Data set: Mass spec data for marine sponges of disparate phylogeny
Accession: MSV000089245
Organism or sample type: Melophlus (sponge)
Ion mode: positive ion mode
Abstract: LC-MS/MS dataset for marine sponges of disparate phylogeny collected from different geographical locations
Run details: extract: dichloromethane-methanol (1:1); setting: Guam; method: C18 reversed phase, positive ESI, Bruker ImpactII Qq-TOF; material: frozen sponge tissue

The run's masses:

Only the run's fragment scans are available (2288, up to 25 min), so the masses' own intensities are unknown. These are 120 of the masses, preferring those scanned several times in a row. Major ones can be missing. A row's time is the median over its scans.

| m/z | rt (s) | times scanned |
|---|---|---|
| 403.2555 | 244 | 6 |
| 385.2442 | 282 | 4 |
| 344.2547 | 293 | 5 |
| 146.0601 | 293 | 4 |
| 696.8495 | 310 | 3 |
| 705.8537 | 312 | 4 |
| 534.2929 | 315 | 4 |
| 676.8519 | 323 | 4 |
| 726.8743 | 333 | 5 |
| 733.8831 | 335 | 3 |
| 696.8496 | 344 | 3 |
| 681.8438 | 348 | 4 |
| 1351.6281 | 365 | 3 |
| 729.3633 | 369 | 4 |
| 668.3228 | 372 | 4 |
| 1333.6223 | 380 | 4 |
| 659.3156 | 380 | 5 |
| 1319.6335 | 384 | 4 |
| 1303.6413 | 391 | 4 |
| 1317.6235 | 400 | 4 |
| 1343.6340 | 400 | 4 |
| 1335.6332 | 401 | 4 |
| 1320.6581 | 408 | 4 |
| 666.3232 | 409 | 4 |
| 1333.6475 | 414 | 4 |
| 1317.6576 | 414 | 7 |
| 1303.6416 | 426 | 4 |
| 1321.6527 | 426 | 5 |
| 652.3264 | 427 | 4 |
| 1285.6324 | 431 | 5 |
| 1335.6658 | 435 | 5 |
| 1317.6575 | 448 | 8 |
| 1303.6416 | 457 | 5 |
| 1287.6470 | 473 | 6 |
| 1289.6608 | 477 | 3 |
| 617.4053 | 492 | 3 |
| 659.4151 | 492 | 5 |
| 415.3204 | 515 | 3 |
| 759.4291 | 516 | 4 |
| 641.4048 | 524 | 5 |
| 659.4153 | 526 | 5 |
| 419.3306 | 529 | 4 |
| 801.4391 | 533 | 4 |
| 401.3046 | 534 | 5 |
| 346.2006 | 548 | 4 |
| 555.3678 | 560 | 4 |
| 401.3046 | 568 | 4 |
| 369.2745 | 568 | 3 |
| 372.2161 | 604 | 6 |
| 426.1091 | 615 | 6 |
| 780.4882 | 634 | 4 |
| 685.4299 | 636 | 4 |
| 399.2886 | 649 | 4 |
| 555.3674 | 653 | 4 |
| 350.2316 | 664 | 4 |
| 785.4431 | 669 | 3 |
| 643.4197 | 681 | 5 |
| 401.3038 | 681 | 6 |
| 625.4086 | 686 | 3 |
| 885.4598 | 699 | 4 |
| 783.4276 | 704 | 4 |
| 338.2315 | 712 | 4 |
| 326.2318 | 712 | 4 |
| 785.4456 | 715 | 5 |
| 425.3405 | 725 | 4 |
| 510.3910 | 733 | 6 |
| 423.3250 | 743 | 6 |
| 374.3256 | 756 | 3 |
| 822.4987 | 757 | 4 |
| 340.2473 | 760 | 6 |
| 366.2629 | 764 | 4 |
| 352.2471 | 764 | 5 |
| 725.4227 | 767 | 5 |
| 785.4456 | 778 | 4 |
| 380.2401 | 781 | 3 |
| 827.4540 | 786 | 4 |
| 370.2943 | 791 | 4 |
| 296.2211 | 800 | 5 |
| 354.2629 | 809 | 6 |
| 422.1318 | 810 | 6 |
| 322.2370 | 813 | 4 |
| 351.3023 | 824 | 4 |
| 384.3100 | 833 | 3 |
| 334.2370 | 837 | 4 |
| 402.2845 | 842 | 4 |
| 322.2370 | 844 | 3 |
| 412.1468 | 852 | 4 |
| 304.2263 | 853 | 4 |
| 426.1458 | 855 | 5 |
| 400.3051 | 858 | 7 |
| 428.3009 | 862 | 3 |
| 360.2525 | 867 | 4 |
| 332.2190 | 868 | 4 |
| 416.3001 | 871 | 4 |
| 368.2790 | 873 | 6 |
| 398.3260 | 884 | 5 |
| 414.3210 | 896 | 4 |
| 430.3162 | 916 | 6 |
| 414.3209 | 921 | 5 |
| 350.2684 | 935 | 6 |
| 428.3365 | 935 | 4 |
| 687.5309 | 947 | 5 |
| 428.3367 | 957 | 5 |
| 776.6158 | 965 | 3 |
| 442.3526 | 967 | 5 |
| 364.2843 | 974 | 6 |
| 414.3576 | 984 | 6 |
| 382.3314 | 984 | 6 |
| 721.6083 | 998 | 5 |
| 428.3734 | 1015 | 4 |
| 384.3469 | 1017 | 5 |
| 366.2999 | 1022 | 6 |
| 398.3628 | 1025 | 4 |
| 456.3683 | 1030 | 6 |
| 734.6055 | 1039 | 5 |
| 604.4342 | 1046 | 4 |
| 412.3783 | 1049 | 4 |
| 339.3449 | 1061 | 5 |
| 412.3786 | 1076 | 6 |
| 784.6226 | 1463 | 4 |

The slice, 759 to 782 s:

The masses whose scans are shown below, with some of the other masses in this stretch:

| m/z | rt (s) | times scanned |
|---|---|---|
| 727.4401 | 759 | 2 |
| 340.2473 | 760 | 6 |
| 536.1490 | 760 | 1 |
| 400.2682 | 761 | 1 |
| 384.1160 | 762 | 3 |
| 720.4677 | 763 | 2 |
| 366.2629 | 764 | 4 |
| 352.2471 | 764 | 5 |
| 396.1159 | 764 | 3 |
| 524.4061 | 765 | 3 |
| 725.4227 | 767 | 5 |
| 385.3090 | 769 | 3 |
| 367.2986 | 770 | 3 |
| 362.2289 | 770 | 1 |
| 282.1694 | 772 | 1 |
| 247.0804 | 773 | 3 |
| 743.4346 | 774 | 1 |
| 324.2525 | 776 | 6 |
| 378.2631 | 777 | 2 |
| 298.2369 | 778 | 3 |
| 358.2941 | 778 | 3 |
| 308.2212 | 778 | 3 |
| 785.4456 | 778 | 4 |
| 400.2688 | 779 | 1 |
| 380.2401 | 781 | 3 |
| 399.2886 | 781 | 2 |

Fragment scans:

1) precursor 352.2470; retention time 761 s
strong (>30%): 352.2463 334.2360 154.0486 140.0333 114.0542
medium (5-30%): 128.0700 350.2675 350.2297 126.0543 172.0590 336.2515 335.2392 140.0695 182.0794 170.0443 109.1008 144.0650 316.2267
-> Likely formula C20H33NO4 ([M+H]+, ion C20H34NO4+). Confidence 0.92.
Peaks: 352.2463 precursor | 334.2360 C20H32NO3+ (loss of H2O) | 316.2267 C20H30NO2+ (loss of 2 H2O) | 170.0443 C7H8NO4+ (loss of C13H26) | 144.0650 C6H10NO3+ | 140.0333 C6H6NO3+ | 128.0700 C6H10NO2+ | 126.0543 C6H8NO2+ | 114.0542 C5H8NO2+ | 109.1008 C8H13+

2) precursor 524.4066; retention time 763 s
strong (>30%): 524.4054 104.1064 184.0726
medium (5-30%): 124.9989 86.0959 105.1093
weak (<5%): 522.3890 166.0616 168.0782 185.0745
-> Likely formula C27H58NO6P ([M+H]+, ion C27H59NO6P+). Confidence 0.92. Likely class: Glycerophospholipids.
Peaks: 524.4054 precursor | 184.0726 C5H15NO4P+ | 168.0782 C5H15NO3P+ | 124.9989 C2H6O4P+ | 104.1064 C5H14NO+ | 86.0959 C5H12N+

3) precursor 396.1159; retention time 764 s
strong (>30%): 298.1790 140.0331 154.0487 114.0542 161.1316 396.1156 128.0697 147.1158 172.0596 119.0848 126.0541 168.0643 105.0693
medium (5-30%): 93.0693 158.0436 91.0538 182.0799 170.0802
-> By mass alone: 161.1316 C12H17+, 119.0848 C9H11+, 114.0542 C5H8NO2+, 105.0693 C8H9+, 93.0693 C7H9+, 91.0538 C7H7+. Commonly read as 91.0538 (benzyl or tropylium), though other structures fit.

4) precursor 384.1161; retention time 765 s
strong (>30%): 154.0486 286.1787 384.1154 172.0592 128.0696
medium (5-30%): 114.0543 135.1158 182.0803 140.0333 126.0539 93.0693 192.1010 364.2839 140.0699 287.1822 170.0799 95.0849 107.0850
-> By mass alone: 140.0333 C6H6NO3+, 114.0543 C5H8NO2+, 107.0850 C8H11+, 95.0849 C7H11+, 93.0693 C7H9+.

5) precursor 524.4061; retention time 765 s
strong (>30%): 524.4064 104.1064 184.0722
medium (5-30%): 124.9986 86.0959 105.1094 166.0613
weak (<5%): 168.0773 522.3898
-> Composition C27H59NO6P+; not identified further. Confidence 1.00.
Peaks: 524.4064 precursor | 184.0722 C5H15NO4P+ | 104.1064 C5H14NO+ | 86.0959 C5H12N+

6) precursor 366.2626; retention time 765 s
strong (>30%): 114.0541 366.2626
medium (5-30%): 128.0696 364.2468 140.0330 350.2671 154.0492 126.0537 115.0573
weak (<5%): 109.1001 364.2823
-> Likely formula C21H35NO4 ([M+H]+, ion C21H36NO4+). Confidence 0.81.
Peaks: 366.2626 precursor | 154.0492 C7H8NO3+ | 128.0696 C6H10NO2+ | 114.0541 C5H8NO2+

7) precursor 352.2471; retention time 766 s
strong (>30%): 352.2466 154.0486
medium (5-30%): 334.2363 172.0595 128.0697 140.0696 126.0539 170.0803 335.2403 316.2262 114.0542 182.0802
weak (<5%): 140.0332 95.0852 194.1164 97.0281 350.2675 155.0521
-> Likely formula C20H33NO4 ([M+H]+, ion C20H34NO4+). Confidence 0.93.
Peaks: 352.2466 precursor | 334.2363 C20H32NO3+ (loss of H2O) | 316.2262 C20H30NO2+ (loss of 2 H2O) | 194.1164 C11H16NO2+ (loss of C9H18O2) | 182.0802 C9H12NO3+ (loss of C11H22O) | 172.0595 C7H10NO4+ (loss of C13H24) | 170.0803 C8H12NO3+ (loss of C12H22O) | 140.0696 C7H10NO2+ | 140.0332 C6H6NO3+ | 128.0697 C6H10NO2+ | 114.0542 C5H8NO2+ | 97.0281 C5H5O2+ | 95.0852 C7H11+

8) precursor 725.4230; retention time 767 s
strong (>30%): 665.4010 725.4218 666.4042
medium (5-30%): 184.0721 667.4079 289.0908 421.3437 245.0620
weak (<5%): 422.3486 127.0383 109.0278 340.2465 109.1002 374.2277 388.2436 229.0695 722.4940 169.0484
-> Likely formula C40H62O10 ([M+Na]+, ion C40H62NaO10+). Confidence 0.93.
Peaks: 725.4218 precursor | 665.4010 C38H58NaO8+ (loss of C2H4O2) | 421.3437 C28H46NaO+ | 245.0620 C8H14NaO7+

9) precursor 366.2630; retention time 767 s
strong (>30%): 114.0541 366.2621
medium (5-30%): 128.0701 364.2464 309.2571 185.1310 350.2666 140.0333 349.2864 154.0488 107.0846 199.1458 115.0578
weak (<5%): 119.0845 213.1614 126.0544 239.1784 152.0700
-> Likely formula C21H35NO4 ([M+H]+, ion C21H36NO4+). Confidence 0.78.
Peaks: 366.2621 precursor | 239.1784 C18H23+ | 152.0700 C8H10NO2+ | 140.0333 C6H6NO3+ | 128.0701 C6H10NO2+ | 126.0544 C6H8NO2+ | 119.0845 C9H11+ | 114.0541 C5H8NO2+ | 107.0846 C8H11+

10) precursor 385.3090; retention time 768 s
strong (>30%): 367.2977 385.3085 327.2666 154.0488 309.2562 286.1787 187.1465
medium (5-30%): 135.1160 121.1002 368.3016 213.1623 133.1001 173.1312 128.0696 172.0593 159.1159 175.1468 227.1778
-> Losses from the precursor: H2O to 367.2977. By mass alone: 159.1159 C12H15+, 135.1160 C10H15+, 121.1002 C9H13+.

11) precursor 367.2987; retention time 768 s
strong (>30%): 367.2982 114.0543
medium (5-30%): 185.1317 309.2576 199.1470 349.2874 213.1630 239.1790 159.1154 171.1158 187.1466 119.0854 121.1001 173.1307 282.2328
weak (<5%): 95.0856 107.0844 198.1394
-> Composition C26H39O+; not identified further. Another ion of the same compound would help confirm this. Confidence 0.96.
Peaks: 367.2982 precursor | 349.2874 C26H37+ (loss of H2O) | 309.2576 C23H33+ (loss of C3H6O) | 282.2328 C21H30+• | 239.1790 C18H23+ (loss of C8H16O) | 213.1630 C16H21+ (loss of C10H18O) | 199.1470 C15H19+ (loss of C11H20O) | 185.1317 C14H17+ (loss of C12H22O) | 171.1158 C13H15+ (loss of C13H24O) | 119.0854 C9H11+ | 95.0856 C7H11+

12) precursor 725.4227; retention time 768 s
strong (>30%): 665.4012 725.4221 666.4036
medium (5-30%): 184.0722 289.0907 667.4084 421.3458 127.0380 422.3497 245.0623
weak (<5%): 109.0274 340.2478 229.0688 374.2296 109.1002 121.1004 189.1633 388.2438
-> Likely formula C40H62O10 ([M+Na]+, ion C40H62NaO10+). Confidence 0.93.
Peaks: 725.4221 precursor | 665.4012 C38H58NaO8+ (loss of C2H4O2) | 245.0623 C8H14NaO7+ | 229.0688 C8H14NaO6+ | 127.0380 C6H7O3+ | 109.0274 C6H5O2+

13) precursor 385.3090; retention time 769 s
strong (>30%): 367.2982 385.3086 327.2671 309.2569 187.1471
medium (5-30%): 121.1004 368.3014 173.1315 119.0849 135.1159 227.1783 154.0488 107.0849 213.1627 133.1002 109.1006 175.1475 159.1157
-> Composition C26H41O2+; not identified further. Confidence 1.00.
Peaks: 385.3086 precursor | 367.2982 C26H39O+ (loss of H2O) | 327.2671 C23H35O+ (loss of C3H6O) | 309.2569 C23H33+ (loss of C3H8O2) | 227.1783 C17H23+ (loss of C9H18O2) | 213.1627 C16H21+ (loss of C10H20O2) | 187.1471 C14H19+ (loss of C12H22O2) | 175.1475 C13H19+ | 173.1315 C13H17+ | 135.1159 C10H15+ | 133.1002 C10H13+ | 121.1004 C9H13+ | 119.0849 C9H11+ | 109.1006 C8H13+ | 107.0849 C8H11+

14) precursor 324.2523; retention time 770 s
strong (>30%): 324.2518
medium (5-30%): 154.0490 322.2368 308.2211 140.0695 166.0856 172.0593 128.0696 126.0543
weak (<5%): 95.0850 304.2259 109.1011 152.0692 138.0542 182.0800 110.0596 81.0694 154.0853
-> Likely formula C19H33NO3 ([M+H]+, ion C19H34NO3+). Confidence 0.98.
Chance of each structure for C19H33NO3 [M+H]+: Melophlin O, CCC(C)CCCCCCCCC(O)=C1C(=O)C(C)N(C)C1=O: 0.15 | Melophlin N, CC(C)CCCCCCCCCC(O)=C1C(=O)C(C)N(C)C1=O: 0.12 | Melophlin C, CCCCCCCC(C)CCCC(O)=C1C(=O)C(C)N(C)C1=O: 0.09 | melophlin B, CCCCCCCCC(C)CCC(O)=C1C(=O)C(C)N(C)C1=O: 0.06 | other: 0.58
Peaks: 324.2518 precursor | 308.2211 C18H30NO3+ (loss of CH4) | 182.0800 C9H12NO3+ (loss of C10H22) | 166.0856 C9H12NO2+ (loss of C10H22O) | 154.0853 C8H12NO2+ (loss of C11H22O) | 154.0490 C7H8NO3+ (loss of C12H26) | 138.0542 C7H8NO2+ (loss of C12H26O) | 128.0696 C6H10NO2+ (loss of C13H24O) | 126.0543 C6H8NO2+ (loss of C13H26O) | 110.0596 C6H8NO+ | 109.1011 C8H13+ | 95.0850 C7H11+ | 81.0694 C6H9+

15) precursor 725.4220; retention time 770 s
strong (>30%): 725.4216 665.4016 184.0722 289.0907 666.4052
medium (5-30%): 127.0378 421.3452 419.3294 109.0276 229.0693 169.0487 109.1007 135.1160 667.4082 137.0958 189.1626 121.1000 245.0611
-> Losses from the precursor: C2H4O2 to 665.4016. By mass alone: 135.1160 C10H15+, 109.1007 C8H13+.

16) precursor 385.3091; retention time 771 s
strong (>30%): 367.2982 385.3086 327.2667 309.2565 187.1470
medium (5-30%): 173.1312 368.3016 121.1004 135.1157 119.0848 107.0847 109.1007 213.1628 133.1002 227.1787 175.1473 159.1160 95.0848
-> Composition C26H41O2+; not identified further. Confidence 1.00.
Peaks: 385.3086 precursor | 367.2982 C26H39O+ (loss of H2O) | 327.2667 C23H35O+ (loss of C3H6O) | 309.2565 C23H33+ (loss of C3H8O2) | 227.1787 C17H23+ (loss of C9H18O2) | 213.1628 C16H21+ (loss of C10H20O2) | 187.1470 C14H19+ (loss of C12H22O2) | 175.1473 C13H19+ | 159.1160 C12H15+ | 133.1002 C10H13+ | 121.1004 C9H13+ | 119.0848 C9H11+ | 109.1007 C8H13+ | 107.0847 C8H11+ | 95.0848 C7H11+

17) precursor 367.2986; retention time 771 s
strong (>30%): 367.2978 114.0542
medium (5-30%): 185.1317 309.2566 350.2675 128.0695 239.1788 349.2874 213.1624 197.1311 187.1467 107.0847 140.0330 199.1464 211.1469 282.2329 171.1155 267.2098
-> Composition C26H39O+; not identified further. Another ion of the same compound would help confirm this.

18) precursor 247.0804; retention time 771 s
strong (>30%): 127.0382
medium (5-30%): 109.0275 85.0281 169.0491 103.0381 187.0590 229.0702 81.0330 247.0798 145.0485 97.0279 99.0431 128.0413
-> Composition C10H15O7+; not identified further. Confidence 1.00.
Peaks: 247.0798 precursor | 229.0702 C10H13O6+ (loss of H2O) | 187.0590 C8H11O5+ (loss of C2H4O2) | 169.0491 C8H9O4+ (loss of C2H6O3) | 145.0485 C6H9O4+ (loss of C4H6O3) | 127.0382 C6H7O3+ (loss of C4H8O4) | 109.0275 C6H5O2+ (loss of C4H10O5) | 103.0381 C4H7O3+ (loss of C6H8O4) | 99.0431 C5H7O2+ (loss of C5H8O5) | 97.0279 C5H5O2+ (loss of C5H10O5) | 85.0281 C4H5O2+ (loss of C6H10O5) | 81.0330 C5H5O+ (loss of C5H10O6)

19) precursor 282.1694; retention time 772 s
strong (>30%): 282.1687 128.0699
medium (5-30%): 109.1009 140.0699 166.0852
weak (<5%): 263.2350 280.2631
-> Tentative composition C15H24NO4+. Confidence 0.87.
Chance of each structure for C15H23NO4 [M+H]+: CC1CC(=O)N(CC2(C(=O)O)CCCCCC2)C(=O)C1: 0.12 | CC12CCC(C(=O)NCC3CCCO3)(OC1=O)C2(C)C: 0.04 | CC1CCC(CN2C(=O)CC(C)CC2=O)(C(=O)O)CC1: 0.04 | other: 0.80
Peaks: 282.1687 precursor | 140.0699 C7H10NO2+ (loss of C8H14O2) | 128.0699 C6H10NO2+ (loss of C9H14O2) | 109.1009 C8H13+ (loss of C7H11NO4)

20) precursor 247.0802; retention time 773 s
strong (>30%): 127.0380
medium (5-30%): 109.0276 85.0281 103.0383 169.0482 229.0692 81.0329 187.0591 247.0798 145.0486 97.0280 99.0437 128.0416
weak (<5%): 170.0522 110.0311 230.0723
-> Composition C10H15O7+; not identified further. Confidence 1.00.
Peaks: 247.0798 precursor | 187.0591 C8H11O5+ (loss of C2H4O2) | 145.0486 C6H9O4+ (loss of C4H6O3) | 127.0380 C6H7O3+ (loss of C4H8O4) | 109.0276 C6H5O2+ (loss of C4H10O5) | 103.0383 C4H7O3+ (loss of C6H8O4) | 99.0437 C5H7O2+ (loss of C5H8O5) | 97.0280 C5H5O2+ (loss of C5H10O5) | 85.0281 C4H5O2+ (loss of C6H10O5) | 81.0329 C5H5O+ (loss of C5H10O6)

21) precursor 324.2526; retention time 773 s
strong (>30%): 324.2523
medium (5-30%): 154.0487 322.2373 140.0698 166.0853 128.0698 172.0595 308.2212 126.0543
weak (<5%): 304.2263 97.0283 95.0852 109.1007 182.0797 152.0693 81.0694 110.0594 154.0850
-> Likely formula C19H33NO3 ([M+H]+, ion C19H34NO3+). Confidence 0.99.
Chance of each structure for C19H33NO3 [M+H]+: Melophlin O, CCC(C)CCCCCCCCC(O)=C1C(=O)C(C)N(C)C1=O: 0.15 | Melophlin N, CC(C)CCCCCCCCCC(O)=C1C(=O)C(C)N(C)C1=O: 0.12 | Melophlin C, CCCCCCCC(C)CCCC(O)=C1C(=O)C(C)N(C)C1=O: 0.09 | melophlin B, CCCCCCCCC(C)CCC(O)=C1C(=O)C(C)N(C)C1=O: 0.06 | other: 0.58
Peaks: 324.2523 precursor | 308.2212 C18H30NO3+ (loss of CH4) | 166.0853 C9H12NO2+ (loss of C10H22O) | 140.0698 C7H10NO2+ (loss of C12H24O) | 128.0698 C6H10NO2+ (loss of C13H24O) | 126.0543 C6H8NO2+ (loss of C13H26O) | 110.0594 C6H8NO+ | 109.1007 C8H13+ | 97.0283 C5H5O2+ | 95.0852 C7H11+ | 81.0694 C6H9+

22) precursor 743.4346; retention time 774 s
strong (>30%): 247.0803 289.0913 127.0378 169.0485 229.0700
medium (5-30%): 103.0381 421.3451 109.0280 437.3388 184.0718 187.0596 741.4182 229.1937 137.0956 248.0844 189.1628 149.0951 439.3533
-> Composition C42H63O11+; not identified further. Confidence 0.93.
Peaks: 437.3388 C30H45O2+ | 421.3451 C30H45O+ | 289.0913 C12H17O8+ | 247.0803 C10H15O7+ | 229.1937 C17H25+ | 229.0700 C10H13O6+ | 189.1628 C14H21+ | 187.0596 C8H11O5+ | 169.0485 C8H9O4+ | 149.0951 C10H13O+ | 137.0956 C9H13O+ | 109.0280 C6H5O2+ | 103.0381 C4H7O3+

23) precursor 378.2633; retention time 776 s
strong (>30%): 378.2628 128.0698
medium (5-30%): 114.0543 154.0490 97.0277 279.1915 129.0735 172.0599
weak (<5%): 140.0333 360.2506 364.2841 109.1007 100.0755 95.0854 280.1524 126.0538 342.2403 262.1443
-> Composition C22H36NO4+; not identified further. Confidence 0.99.
Peaks: 378.2628 precursor | 172.0599 C7H10NO4+ | 154.0490 C7H8NO3+ | 140.0333 C6H6NO3+ | 128.0698 C6H10NO2+ | 114.0543 C5H8NO2+ | 97.0277 C5H5O2+

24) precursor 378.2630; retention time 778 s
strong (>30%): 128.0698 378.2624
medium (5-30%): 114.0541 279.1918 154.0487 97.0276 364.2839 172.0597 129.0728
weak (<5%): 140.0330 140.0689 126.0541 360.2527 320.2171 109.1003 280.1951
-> Likely formula C22H35NO4 ([M+H]+, ion C22H36NO4+). Confidence 0.86.
Peaks: 378.2624 precursor | 172.0597 C7H10NO4+ | 128.0698 C6H10NO2+ | 114.0541 C5H8NO2+ | 97.0276 C5H5O2+

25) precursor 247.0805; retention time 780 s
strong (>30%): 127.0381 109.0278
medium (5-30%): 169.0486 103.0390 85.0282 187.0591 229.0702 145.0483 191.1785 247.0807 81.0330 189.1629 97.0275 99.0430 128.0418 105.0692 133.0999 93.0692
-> Composition C10H15O7+; not identified further. Confidence 1.00.
Peaks: 247.0807 precursor | 229.0702 C10H13O6+ (loss of H2O) | 187.0591 C8H11O5+ (loss of C2H4O2) | 169.0486 C8H9O4+ (loss of C2H6O3) | 127.0381 C6H7O3+ (loss of C4H8O4) | 109.0278 C6H5O2+ (loss of C4H10O5) | 105.0692 C8H9+ (loss of C2H6O7) | 103.0390 C4H7O3+ (loss of C6H8O4) | 97.0275 C5H5O2+ (loss of C5H10O5) | 93.0692 C7H9+ (loss of C3H6O7) | 85.0282 C4H5O2+ (loss of C6H10O5) | 81.0330 C5H5O+ (loss of C5H10O6)

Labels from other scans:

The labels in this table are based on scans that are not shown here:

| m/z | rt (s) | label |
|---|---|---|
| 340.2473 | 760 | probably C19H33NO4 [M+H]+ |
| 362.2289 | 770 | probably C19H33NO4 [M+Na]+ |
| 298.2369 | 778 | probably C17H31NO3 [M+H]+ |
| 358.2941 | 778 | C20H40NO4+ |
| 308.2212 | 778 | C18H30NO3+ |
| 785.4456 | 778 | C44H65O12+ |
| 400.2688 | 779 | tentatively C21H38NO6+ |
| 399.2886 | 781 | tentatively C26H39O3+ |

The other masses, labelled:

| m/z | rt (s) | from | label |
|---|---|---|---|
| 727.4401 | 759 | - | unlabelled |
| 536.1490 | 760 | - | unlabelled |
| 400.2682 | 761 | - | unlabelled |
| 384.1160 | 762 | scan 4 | unlabelled |
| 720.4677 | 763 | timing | probably [M+NH4]+ of the molecule that gives 725.4227 (C40H62O10) |
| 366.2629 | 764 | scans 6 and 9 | probably C21H35NO4 [M+H]+ |
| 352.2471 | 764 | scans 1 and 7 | probably C20H33NO4 [M+H]+ |
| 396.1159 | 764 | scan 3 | unlabelled |
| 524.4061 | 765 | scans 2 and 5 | probably C27H58NO6P [M+H]+ |
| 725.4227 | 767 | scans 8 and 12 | probably C40H62O10 [M+Na]+ |
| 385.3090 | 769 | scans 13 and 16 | C26H41O2+ |
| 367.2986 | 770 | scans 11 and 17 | probably C26H39O+ |
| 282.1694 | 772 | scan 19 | tentatively C15H24NO4+ |
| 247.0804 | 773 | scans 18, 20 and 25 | C10H15O7+ |
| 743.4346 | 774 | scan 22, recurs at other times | C42H63O11+ (perhaps background, or a peak's tail) |
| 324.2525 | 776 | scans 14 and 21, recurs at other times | probably C19H33NO3 [M+H]+ (perhaps background, or a peak's tail) |
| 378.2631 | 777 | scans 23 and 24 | probably C22H35NO4 [M+H]+ |
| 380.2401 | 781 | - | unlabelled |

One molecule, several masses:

- At 767 s, 2 masses probably come from one molecule, C40H62O10: 725.4227 [M+Na]+ and 720.4677 [M+NH4]+.